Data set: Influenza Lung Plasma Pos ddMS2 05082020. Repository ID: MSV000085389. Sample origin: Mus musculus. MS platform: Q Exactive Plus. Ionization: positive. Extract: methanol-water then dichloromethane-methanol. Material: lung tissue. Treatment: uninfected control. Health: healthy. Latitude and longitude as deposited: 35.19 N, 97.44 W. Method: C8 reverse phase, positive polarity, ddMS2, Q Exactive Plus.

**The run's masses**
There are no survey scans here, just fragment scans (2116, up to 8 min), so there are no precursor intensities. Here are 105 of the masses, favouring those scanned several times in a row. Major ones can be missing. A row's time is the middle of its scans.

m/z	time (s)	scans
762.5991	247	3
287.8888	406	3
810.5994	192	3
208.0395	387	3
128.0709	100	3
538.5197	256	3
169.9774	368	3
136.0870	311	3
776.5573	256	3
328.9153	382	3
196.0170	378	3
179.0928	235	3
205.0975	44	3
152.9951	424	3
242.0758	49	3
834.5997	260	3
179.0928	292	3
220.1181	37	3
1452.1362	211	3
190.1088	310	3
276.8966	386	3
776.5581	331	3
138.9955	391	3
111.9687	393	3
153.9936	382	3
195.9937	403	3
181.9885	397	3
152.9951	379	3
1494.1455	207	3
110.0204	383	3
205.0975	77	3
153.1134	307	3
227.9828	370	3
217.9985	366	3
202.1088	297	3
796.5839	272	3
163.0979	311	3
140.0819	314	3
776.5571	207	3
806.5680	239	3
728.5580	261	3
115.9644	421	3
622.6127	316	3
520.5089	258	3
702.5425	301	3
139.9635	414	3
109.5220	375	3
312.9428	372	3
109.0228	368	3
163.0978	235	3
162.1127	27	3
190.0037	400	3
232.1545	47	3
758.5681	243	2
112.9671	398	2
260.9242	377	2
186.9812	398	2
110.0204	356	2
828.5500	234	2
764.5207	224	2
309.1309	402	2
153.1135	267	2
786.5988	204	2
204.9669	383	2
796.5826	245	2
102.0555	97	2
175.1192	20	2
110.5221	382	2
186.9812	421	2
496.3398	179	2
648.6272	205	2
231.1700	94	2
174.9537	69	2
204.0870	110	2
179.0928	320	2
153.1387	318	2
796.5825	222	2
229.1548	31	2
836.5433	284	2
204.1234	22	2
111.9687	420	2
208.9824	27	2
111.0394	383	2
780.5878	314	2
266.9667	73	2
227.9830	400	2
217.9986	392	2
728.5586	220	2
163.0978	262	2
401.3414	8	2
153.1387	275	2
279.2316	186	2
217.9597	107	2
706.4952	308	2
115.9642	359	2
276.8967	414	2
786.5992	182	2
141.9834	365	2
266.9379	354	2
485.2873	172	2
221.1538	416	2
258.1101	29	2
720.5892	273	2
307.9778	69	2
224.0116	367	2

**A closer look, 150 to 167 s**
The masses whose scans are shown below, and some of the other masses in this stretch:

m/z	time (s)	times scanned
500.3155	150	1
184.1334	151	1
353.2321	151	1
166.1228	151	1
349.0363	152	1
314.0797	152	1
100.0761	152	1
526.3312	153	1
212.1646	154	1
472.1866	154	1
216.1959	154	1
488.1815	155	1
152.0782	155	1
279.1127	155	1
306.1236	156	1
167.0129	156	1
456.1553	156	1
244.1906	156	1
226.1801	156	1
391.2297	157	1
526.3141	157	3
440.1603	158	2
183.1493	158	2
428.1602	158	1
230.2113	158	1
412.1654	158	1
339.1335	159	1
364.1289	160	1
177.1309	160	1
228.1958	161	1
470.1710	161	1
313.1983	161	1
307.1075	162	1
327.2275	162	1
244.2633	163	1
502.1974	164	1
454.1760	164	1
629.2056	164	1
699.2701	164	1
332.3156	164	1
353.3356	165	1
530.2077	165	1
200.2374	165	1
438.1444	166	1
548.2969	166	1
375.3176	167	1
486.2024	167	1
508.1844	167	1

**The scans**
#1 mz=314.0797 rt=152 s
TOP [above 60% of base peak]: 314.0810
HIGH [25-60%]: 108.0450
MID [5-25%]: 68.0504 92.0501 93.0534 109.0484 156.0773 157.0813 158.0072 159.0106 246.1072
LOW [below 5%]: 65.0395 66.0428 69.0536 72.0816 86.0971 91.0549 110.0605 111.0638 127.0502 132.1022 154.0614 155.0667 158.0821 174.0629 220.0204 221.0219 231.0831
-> Small ions: 156.0773 C6H10N3O2+, 154.0614 C6H8N3O2+, 110.0605 C6H8NO+, 108.0450 C6H6NO+, 92.0501 C6H6N+, 91.0549 C7H7+, 86.0971 C5H12N+, 72.0816 C4H10N+, 68.0504 C4H6N+, 65.0395 C5H5+.

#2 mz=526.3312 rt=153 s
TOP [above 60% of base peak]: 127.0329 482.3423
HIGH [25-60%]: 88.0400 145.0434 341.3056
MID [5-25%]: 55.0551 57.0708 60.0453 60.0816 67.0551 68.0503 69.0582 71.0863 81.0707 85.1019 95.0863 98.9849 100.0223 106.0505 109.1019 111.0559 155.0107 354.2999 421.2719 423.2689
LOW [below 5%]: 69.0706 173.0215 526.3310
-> Small ions: 111.0559 C5H7N2O+, 109.1019 C8H13+, 106.0505 C3H8NO3+, 95.0863 C7H11+, 88.0400 C3H6NO2+, 85.1019 C6H13+, 81.0707 C6H9+, 71.0863 C5H11+, 68.0503 C4H6N+, 67.0551 C5H7+, 60.0816 C3H10N+, 60.0453 C2H6NO+, 57.0708 C4H9+, 55.0551 C4H7+. Candidate ion formulas, none certain: C27H48N3O5S+ 0.08.

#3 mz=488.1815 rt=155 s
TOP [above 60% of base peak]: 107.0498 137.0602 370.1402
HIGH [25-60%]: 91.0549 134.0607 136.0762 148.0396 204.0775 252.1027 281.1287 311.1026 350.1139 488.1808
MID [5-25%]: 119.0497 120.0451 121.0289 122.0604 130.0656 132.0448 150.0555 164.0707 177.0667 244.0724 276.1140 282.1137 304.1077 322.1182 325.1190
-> Best ion formula, uncertain: C27H26N3O6+.
Peak assignments: 488.1808 C27H26N3O6+ precursor; 325.1190 C18H17N2O4+; 322.1182 C15H18N2O6+•; 304.1077 C15H16N2O5+•; 282.1137 C17H16NO3+; 281.1287 C14H19NO5+•; 276.1140 C17H14N3O+; 252.1027 C16H14NO2+; 244.0724 C12H10N3O3+; 204.0775 C10H10N3O2+; 177.0667 C9H9N2O2+; 164.0707 C9H10NO2+; 150.0555 C8H8NO2+; 148.0396 C8H6NO2+; 137.0602 C8H9O2+; 136.0762 C8H10NO+; 134.0607 C8H8NO+; 132.0448 C8H6NO+; 130.0656 C9H8N+; 122.0604 C7H8NO+; 121.0289 C7H5O2+; 120.0451 C7H6NO+; 119.0497 C8H7O+; 107.0498 C7H7O+; 91.0549 C7H7+

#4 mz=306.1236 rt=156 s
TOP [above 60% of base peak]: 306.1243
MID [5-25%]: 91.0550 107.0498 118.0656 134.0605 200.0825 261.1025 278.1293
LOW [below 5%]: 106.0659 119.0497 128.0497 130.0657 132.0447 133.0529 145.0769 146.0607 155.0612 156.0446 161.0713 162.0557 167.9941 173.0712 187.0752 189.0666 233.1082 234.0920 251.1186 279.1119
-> Composition C18H16N3O2+; not identified further.
Peak assignments: 306.1243 C18H16N3O2+ precursor; 278.1293 C17H16N3O+; 251.1186 C16H15N2O+; 234.0920 C16H12NO+; 233.1082 C16H13N2+; 200.0825 C11H10N3O+; 189.0666 C10H9N2O2+; 187.0752 C10H9N3O+•; 173.0712 C10H9N2O+; 162.0557 C9H8NO2+; 161.0713 C9H9N2O+; 156.0446 C10H6NO+; 155.0612 C10H7N2+; 146.0607 C9H8NO+; 145.0769 C9H9N2+; 134.0605 C8H8NO+; 132.0447 C8H6NO+; 130.0657 C9H8N+; 128.0497 C9H6N+; 119.0497 C8H7O+; 118.0656 C8H8N+; 107.0498 C7H7O+; 106.0659 C7H8N+; 91.0550 C7H7+

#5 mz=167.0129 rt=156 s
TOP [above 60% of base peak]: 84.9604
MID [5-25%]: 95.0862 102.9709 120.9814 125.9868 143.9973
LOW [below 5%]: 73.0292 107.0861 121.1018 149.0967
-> Likely calcium adduct ion: CaC5H7N2O2+.

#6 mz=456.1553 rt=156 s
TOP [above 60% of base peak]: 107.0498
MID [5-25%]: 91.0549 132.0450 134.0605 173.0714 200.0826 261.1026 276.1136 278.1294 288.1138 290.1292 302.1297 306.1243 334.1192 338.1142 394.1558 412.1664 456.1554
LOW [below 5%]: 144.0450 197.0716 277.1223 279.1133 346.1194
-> C26H22N3O5+; most likely C26H21N3O5 as [M+H]+. No structure assigned.
Chance of each structure for C26H21N3O5 [M+H]+: c2-hydroperoxy-coelenterazine, O=C1N2C=C(c3ccc(O)cc3)N=C(Cc3ccccc3)C2=NC1(Cc1ccc(O)cc1)OO: 0.27; coelenterazine dioxetanone, O=C1OOC1(Cc1ccc(O)cc1)Nc1ncc(-c2ccc(O)cc2)nc1Cc1ccccc1: 0.25; something else: 0.48
Peak assignments: 456.1554 C26H22N3O5+ precursor; 412.1664 C25H22N3O3+; 394.1558 C25H20N3O2+; 338.1142 C18H16N3O4+; 302.1297 C19H16N3O+; 288.1138 C18H14N3O+; 279.1133 C17H15N2O2+; 278.1294 C17H16N3O+; 200.0826 C11H10N3O+; 173.0714 C10H9N2O+; 134.0605 C8H8NO+; 132.0450 C8H6NO+; 107.0498 C7H7O+; 91.0549 C7H7+

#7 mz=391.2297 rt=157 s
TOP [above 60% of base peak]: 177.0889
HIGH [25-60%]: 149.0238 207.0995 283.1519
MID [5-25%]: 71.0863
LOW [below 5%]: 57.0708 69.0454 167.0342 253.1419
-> Likely Hexa(methoxymethyl)melamine, COCN(COC)c1nc(N(COC)COC)nc(N(COC)COC)n1 (C15H30N6O6, [M+H]+). Likely class: Organonitrogen compounds.
Chance of each structure for C15H30N6O6 [M+H]+: Hexa(methoxymethyl)melamine, COCN(COC)c1nc(N(COC)COC)nc(N(COC)COC)n1: 0.78; something else: 0.22
Peak assignments: 167.0342 C8H7O4+; 149.0238 C8H5O3+; 71.0863 C5H11+; 57.0708 C4H9+

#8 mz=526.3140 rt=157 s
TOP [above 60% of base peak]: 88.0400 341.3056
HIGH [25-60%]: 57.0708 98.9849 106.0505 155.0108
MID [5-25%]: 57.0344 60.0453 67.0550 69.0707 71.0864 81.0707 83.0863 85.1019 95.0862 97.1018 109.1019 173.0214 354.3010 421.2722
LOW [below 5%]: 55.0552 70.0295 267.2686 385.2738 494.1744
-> Composition C24H49NO9P+; not identified further. Likely class: Glycerophospholipids.
Peak assignments: 421.2722 C21H42O6P+; 385.2738 C18H42O6P+; 354.3010 C21H40NO3+; 173.0214 C3H10O6P+; 155.0108 C3H8O5P+; 109.1019 C8H13+; 106.0505 C3H8NO3+; 98.9849 H4O4P+; 97.1018 C7H13+; 95.0862 C7H11+; 88.0400 C3H6NO2+; 85.1019 C6H13+; 83.0863 C6H11+; 81.0707 C6H9+; 71.0864 C5H11+; 69.0707 C5H9+; 67.0550 C5H7+; 60.0453 C2H6NO+; 57.0708 C4H9+; 57.0344 C3H5O+; 55.0552 C4H7+

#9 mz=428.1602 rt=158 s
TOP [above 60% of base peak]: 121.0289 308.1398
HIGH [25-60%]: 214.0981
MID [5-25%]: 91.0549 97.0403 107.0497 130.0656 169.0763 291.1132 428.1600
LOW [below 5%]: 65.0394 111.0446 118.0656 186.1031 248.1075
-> C25H22N3O4+; most likely C25H21N3O4 as [M+H]+. No structure assigned.
Peak assignments: 428.1600 C25H22N3O4+ precursor; 248.1075 C17H14NO+; 214.0981 C12H12N3O+; 186.1031 C11H12N3+; 169.0763 C11H9N2+; 130.0656 C9H8N+; 121.0289 C7H5O2+; 118.0656 C8H8N+; 107.0497 C7H7O+; 97.0403 C4H5N2O+; 91.0549 C7H7+

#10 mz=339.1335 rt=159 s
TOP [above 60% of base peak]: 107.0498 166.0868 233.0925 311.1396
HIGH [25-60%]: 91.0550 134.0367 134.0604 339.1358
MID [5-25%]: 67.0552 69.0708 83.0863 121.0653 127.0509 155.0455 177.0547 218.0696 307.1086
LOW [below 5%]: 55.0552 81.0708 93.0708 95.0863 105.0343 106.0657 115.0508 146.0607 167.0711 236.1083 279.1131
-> Best ion formula, uncertain: C19H19N2O4+. This scan alone may not settle the call.
Peak assignments: 339.1358 C19H19N2O4+ precursor; 307.1086 C18H15N2O3+; 236.1083 C16H14NO+; 233.0925 C12H13N2O3+; 166.0868 C9H12NO2+; 155.0455 C6H7N2O3+; 146.0607 C9H8NO+; 134.0604 C8H8NO+; 134.0367 C8H6O2+•; 127.0509 C5H7N2O2+; 121.0653 C8H9O+; 115.0508 C4H7N2O2+; 107.0498 C7H7O+; 106.0657 C7H8N+; 93.0708 C7H9+; 91.0550 C7H7+; 83.0863 C6H11+; 81.0708 C6H9+; 69.0708 C5H9+; 67.0552 C5H7+; 55.0552 C4H7+

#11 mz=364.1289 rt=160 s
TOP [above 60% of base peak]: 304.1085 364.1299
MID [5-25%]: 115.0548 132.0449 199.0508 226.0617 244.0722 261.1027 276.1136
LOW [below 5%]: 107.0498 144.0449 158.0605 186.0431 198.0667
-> Best ion formula, uncertain: C20H18N3O4+. This scan alone may not settle the call.

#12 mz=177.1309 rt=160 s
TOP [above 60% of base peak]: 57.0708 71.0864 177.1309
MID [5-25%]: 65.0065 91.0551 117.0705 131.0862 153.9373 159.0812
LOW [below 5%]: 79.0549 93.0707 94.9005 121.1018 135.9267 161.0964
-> C9H21OS+; most likely C9H20OS as [M+H]+. No structure assigned.
Peak assignments: 177.1309 C9H21OS+ precursor; 71.0864 C5H11+; 65.0065 CH5OS+; 57.0708 C4H9+

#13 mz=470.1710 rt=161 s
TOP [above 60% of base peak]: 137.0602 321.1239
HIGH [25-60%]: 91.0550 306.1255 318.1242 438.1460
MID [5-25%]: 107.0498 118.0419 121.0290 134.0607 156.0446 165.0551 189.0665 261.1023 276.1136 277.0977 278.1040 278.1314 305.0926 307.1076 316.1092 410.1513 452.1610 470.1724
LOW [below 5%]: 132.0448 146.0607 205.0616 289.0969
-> Composition C27H24N3O5+; not identified further.
Chance of each structure for C27H23N3O5 [M+H]+: COC(c1ccc(O)cc1)C1(O)N=C2C(Cc3ccccc3)=NC(c3ccc(O)cc3)=CN2C1=O (in silico): 0.15; COOC1(Cc2ccc(O)cc2)N=C2C(Cc3ccccc3)=NC(c3ccc(O)cc3)=CN2C1=O: 0.03; something else: 0.82
Peak assignments: 470.1724 C27H24N3O5+ precursor; 438.1460 C26H20N3O4+; 410.1513 C25H20N3O3+; 318.1242 C16H18N2O5+•; 316.1092 C19H14N3O2+; 306.1255 C18H16N3O2+; 278.1314 C17H16N3O+; 278.1040 C14H16NO5+; 205.0616 C10H9N2O3+; 189.0665 C10H9N2O2+; 165.0551 C9H9O3+; 156.0446 C10H6NO+; 146.0607 C9H8NO+; 137.0602 C8H9O2+; 134.0607 C8H8NO+; 132.0448 C8H6NO+; 121.0290 C7H5O2+; 107.0498 C7H7O+; 91.0550 C7H7+

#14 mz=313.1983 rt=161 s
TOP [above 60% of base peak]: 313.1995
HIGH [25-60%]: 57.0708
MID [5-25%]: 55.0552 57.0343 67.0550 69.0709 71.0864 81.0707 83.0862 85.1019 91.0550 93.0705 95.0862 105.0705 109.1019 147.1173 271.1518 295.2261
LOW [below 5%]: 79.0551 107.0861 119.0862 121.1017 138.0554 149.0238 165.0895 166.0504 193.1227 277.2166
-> C15H30NaO5+; most likely C15H30O5 as [M+Na]+. No structure assigned. This ion alone may not settle the call.
Peak assignments: 313.1995 C15H30NaO5+ precursor; 193.1227 C12H17O2+; 165.0895 C8H14NaO2+; 147.1173 C11H15+; 121.1017 C9H13+; 119.0862 C9H11+; 109.1019 C8H13+; 107.0861 C8H11+; 105.0705 C8H9+; 95.0862 C7H11+; 93.0705 C7H9+; 91.0550 C7H7+; 85.1019 C6H13+; 83.0862 C6H11+; 81.0707 C6H9+; 79.0551 C6H7+; 71.0864 C5H11+; 69.0709 C5H9+; 67.0550 C5H7+; 57.0708 C4H9+; 57.0343 C3H5O+; 55.0552 C4H7+

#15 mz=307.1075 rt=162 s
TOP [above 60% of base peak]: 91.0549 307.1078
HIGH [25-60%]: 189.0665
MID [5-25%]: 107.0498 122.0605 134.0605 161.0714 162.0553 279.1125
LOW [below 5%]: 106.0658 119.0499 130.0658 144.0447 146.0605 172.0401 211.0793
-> Candidate ion formulas, none certain: C18H15N2O3+ 0.75. If right, neutral C18H14N2O3, [M+H]+. If C18H15N2O3+: fragments: 189.0665 C10H9N2O2+, 172.0401 C10H6NO2+, 162.0553 C9H8NO2+, 161.0714 C9H9N2O+, 146.0605 C9H8NO+, 134.0605 C8H8NO+, 122.0605 C7H8NO+, 107.0498 C7H7O+, 106.0658 C7H8N+, 91.0549 C7H7+. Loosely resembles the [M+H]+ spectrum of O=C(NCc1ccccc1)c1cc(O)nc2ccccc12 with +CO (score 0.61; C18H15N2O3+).

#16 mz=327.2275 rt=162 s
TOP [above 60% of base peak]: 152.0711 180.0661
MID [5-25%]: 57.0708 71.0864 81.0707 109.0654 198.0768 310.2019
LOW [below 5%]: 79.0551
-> C17H31N2O4+; most likely C17H27NO4 as [M+NH4]+. No structure assigned. Much of the strong signal is not assigned to this ion.

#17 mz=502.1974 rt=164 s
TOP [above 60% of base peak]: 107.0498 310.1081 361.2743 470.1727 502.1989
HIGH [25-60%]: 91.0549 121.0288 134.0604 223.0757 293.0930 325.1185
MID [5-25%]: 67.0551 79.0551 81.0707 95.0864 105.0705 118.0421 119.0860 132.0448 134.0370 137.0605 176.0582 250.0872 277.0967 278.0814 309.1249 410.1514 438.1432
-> C28H28N3O6+; most likely C28H27N3O6 as [M+H]+. No structure assigned. This scan alone may not settle the call.
Peak assignments: 502.1989 C28H28N3O6+ precursor; 470.1727 C27H24N3O5+; 410.1514 C25H20N3O3+; 310.1081 C18H16NO4+; 309.1249 C18H17N2O3+; 293.0930 C17H13N2O3+; 278.0814 C14H14O6+•; 277.0967 C14H15NO5+•; 250.0872 C16H12NO2+; 223.0757 C13H9N3O+•; 176.0582 C9H8N2O2+•; 137.0605 C8H9O2+; 134.0604 C8H8NO+; 134.0370 C8H6O2+•; 132.0448 C8H6NO+; 121.0288 C7H5O2+; 119.0860 C9H11+; 118.0421 C8H6O+•; 107.0498 C7H7O+; 105.0705 C8H9+; 95.0864 C7H11+; 91.0549 C7H7+; 81.0707 C6H9+; 79.0551 C6H7+; 67.0551 C5H7+

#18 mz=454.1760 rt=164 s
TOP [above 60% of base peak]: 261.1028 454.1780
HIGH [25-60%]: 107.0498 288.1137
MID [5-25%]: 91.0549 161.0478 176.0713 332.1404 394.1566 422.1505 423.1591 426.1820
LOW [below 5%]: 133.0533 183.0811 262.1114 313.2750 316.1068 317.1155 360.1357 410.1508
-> Best ion formula, uncertain: C27H24N3O4+. Possibly formed in the source.
Peak assignments: 454.1780 C27H24N3O4+ precursor; 423.1591 C26H21N3O3+•; 394.1566 C25H20N3O2+; 360.1357 C21H18N3O3+; 332.1404 C20H18N3O2+; 288.1137 C18H14N3O+; 261.1028 C17H13N2O+; 183.0811 C13H11O+; 176.0713 C10H10NO2+; 107.0498 C7H7O+; 91.0549 C7H7+

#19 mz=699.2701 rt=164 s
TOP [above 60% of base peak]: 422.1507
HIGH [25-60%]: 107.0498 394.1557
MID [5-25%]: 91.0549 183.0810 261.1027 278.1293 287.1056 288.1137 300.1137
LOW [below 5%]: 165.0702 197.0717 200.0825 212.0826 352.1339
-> Small ions: 107.0498 C7H7O+, 91.0549 C7H7+.

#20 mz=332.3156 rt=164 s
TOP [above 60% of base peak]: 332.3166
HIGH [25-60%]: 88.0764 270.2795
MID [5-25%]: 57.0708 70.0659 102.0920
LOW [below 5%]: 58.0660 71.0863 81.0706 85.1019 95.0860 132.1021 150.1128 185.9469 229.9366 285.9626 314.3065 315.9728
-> C19H42NO3+; most likely C19H41NO3 as [M+H]+. No structure assigned. Likely class: Organonitrogen compounds.
Chance of each structure for C19H41NO3 [M+H]+: CCCCCCCCCCCCCN(CCO)CCOCCO (in silico): 0.20; something else: 0.80
Peak assignments: 332.3166 C19H42NO3+ precursor; 314.3065 C19H40NO2+; 150.1128 C6H16NO3+; 132.1021 C6H14NO2+; 102.0920 C5H12NO+; 88.0764 C4H10NO+; 85.1019 C6H13+; 71.0863 C5H11+; 70.0659 C4H8N+; 57.0708 C4H9+

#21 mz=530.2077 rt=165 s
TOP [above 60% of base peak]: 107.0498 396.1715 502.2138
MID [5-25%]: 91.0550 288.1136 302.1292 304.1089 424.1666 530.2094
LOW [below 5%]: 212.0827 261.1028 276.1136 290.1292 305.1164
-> Small ions: 107.0498 C7H7O+, 91.0550 C7H7+.

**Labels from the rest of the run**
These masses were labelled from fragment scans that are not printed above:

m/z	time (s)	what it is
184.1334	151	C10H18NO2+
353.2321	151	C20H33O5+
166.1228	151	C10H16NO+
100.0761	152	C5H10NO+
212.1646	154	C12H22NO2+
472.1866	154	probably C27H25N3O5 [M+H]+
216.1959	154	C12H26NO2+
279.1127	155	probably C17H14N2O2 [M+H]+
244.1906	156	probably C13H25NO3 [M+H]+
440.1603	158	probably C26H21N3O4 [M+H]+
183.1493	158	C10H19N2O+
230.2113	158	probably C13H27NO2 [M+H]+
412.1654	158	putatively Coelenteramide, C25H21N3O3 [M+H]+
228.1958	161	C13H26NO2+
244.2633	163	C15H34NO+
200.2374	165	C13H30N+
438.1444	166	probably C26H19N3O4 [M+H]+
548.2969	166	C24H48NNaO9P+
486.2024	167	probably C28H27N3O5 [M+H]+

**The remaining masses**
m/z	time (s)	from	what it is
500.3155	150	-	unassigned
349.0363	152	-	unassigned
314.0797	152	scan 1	unassigned
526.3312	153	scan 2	unassigned
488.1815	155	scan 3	tentatively C27H26N3O6+
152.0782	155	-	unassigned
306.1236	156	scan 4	C18H16N3O2+
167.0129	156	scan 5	probably a calcium adduct ion
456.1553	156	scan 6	probably C26H21N3O5 [M+H]+
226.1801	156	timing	probably [M+H-H2O]+ of the molecule that gives 244.1906 (C13H25NO3)
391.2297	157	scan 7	likely Hexa(methoxymethyl)melamine, C15H30N6O6 [M+H]+, usually a lab contaminant
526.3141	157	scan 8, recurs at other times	C24H49NO9P+ (perhaps background, or a peak's tail)
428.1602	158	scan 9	probably C25H21N3O4 [M+H]+
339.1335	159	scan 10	tentatively C19H19N2O4+
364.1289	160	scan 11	tentatively C20H18N3O4+
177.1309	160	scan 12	probably C9H20OS [M+H]+
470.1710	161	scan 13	C27H24N3O5+
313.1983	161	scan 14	probably C15H30O5 [M+Na]+
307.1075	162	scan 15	unassigned
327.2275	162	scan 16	probably C17H27NO4 [M+NH4]+ (the spectrum may be mixed)
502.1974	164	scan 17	probably C28H27N3O6 [M+H]+
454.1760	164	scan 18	tentatively C27H24N3O4+
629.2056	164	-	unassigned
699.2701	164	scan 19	unassigned
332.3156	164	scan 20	probably C19H41NO3 [M+H]+
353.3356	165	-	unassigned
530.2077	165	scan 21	unassigned
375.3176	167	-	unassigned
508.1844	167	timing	probably [M+Na]+ of the molecule that gives 486.2024 (C28H27N3O5)

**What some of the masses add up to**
- At 156 s, 2 masses probably come from one molecule, C13H25NO3: 244.1906 [M+H]+ and 226.1801 [M+H-H2O]+.
- At 167 s, 2 masses probably come from one molecule, C28H27N3O5: 486.2024 [M+H]+ and 508.1844 [M+Na]+.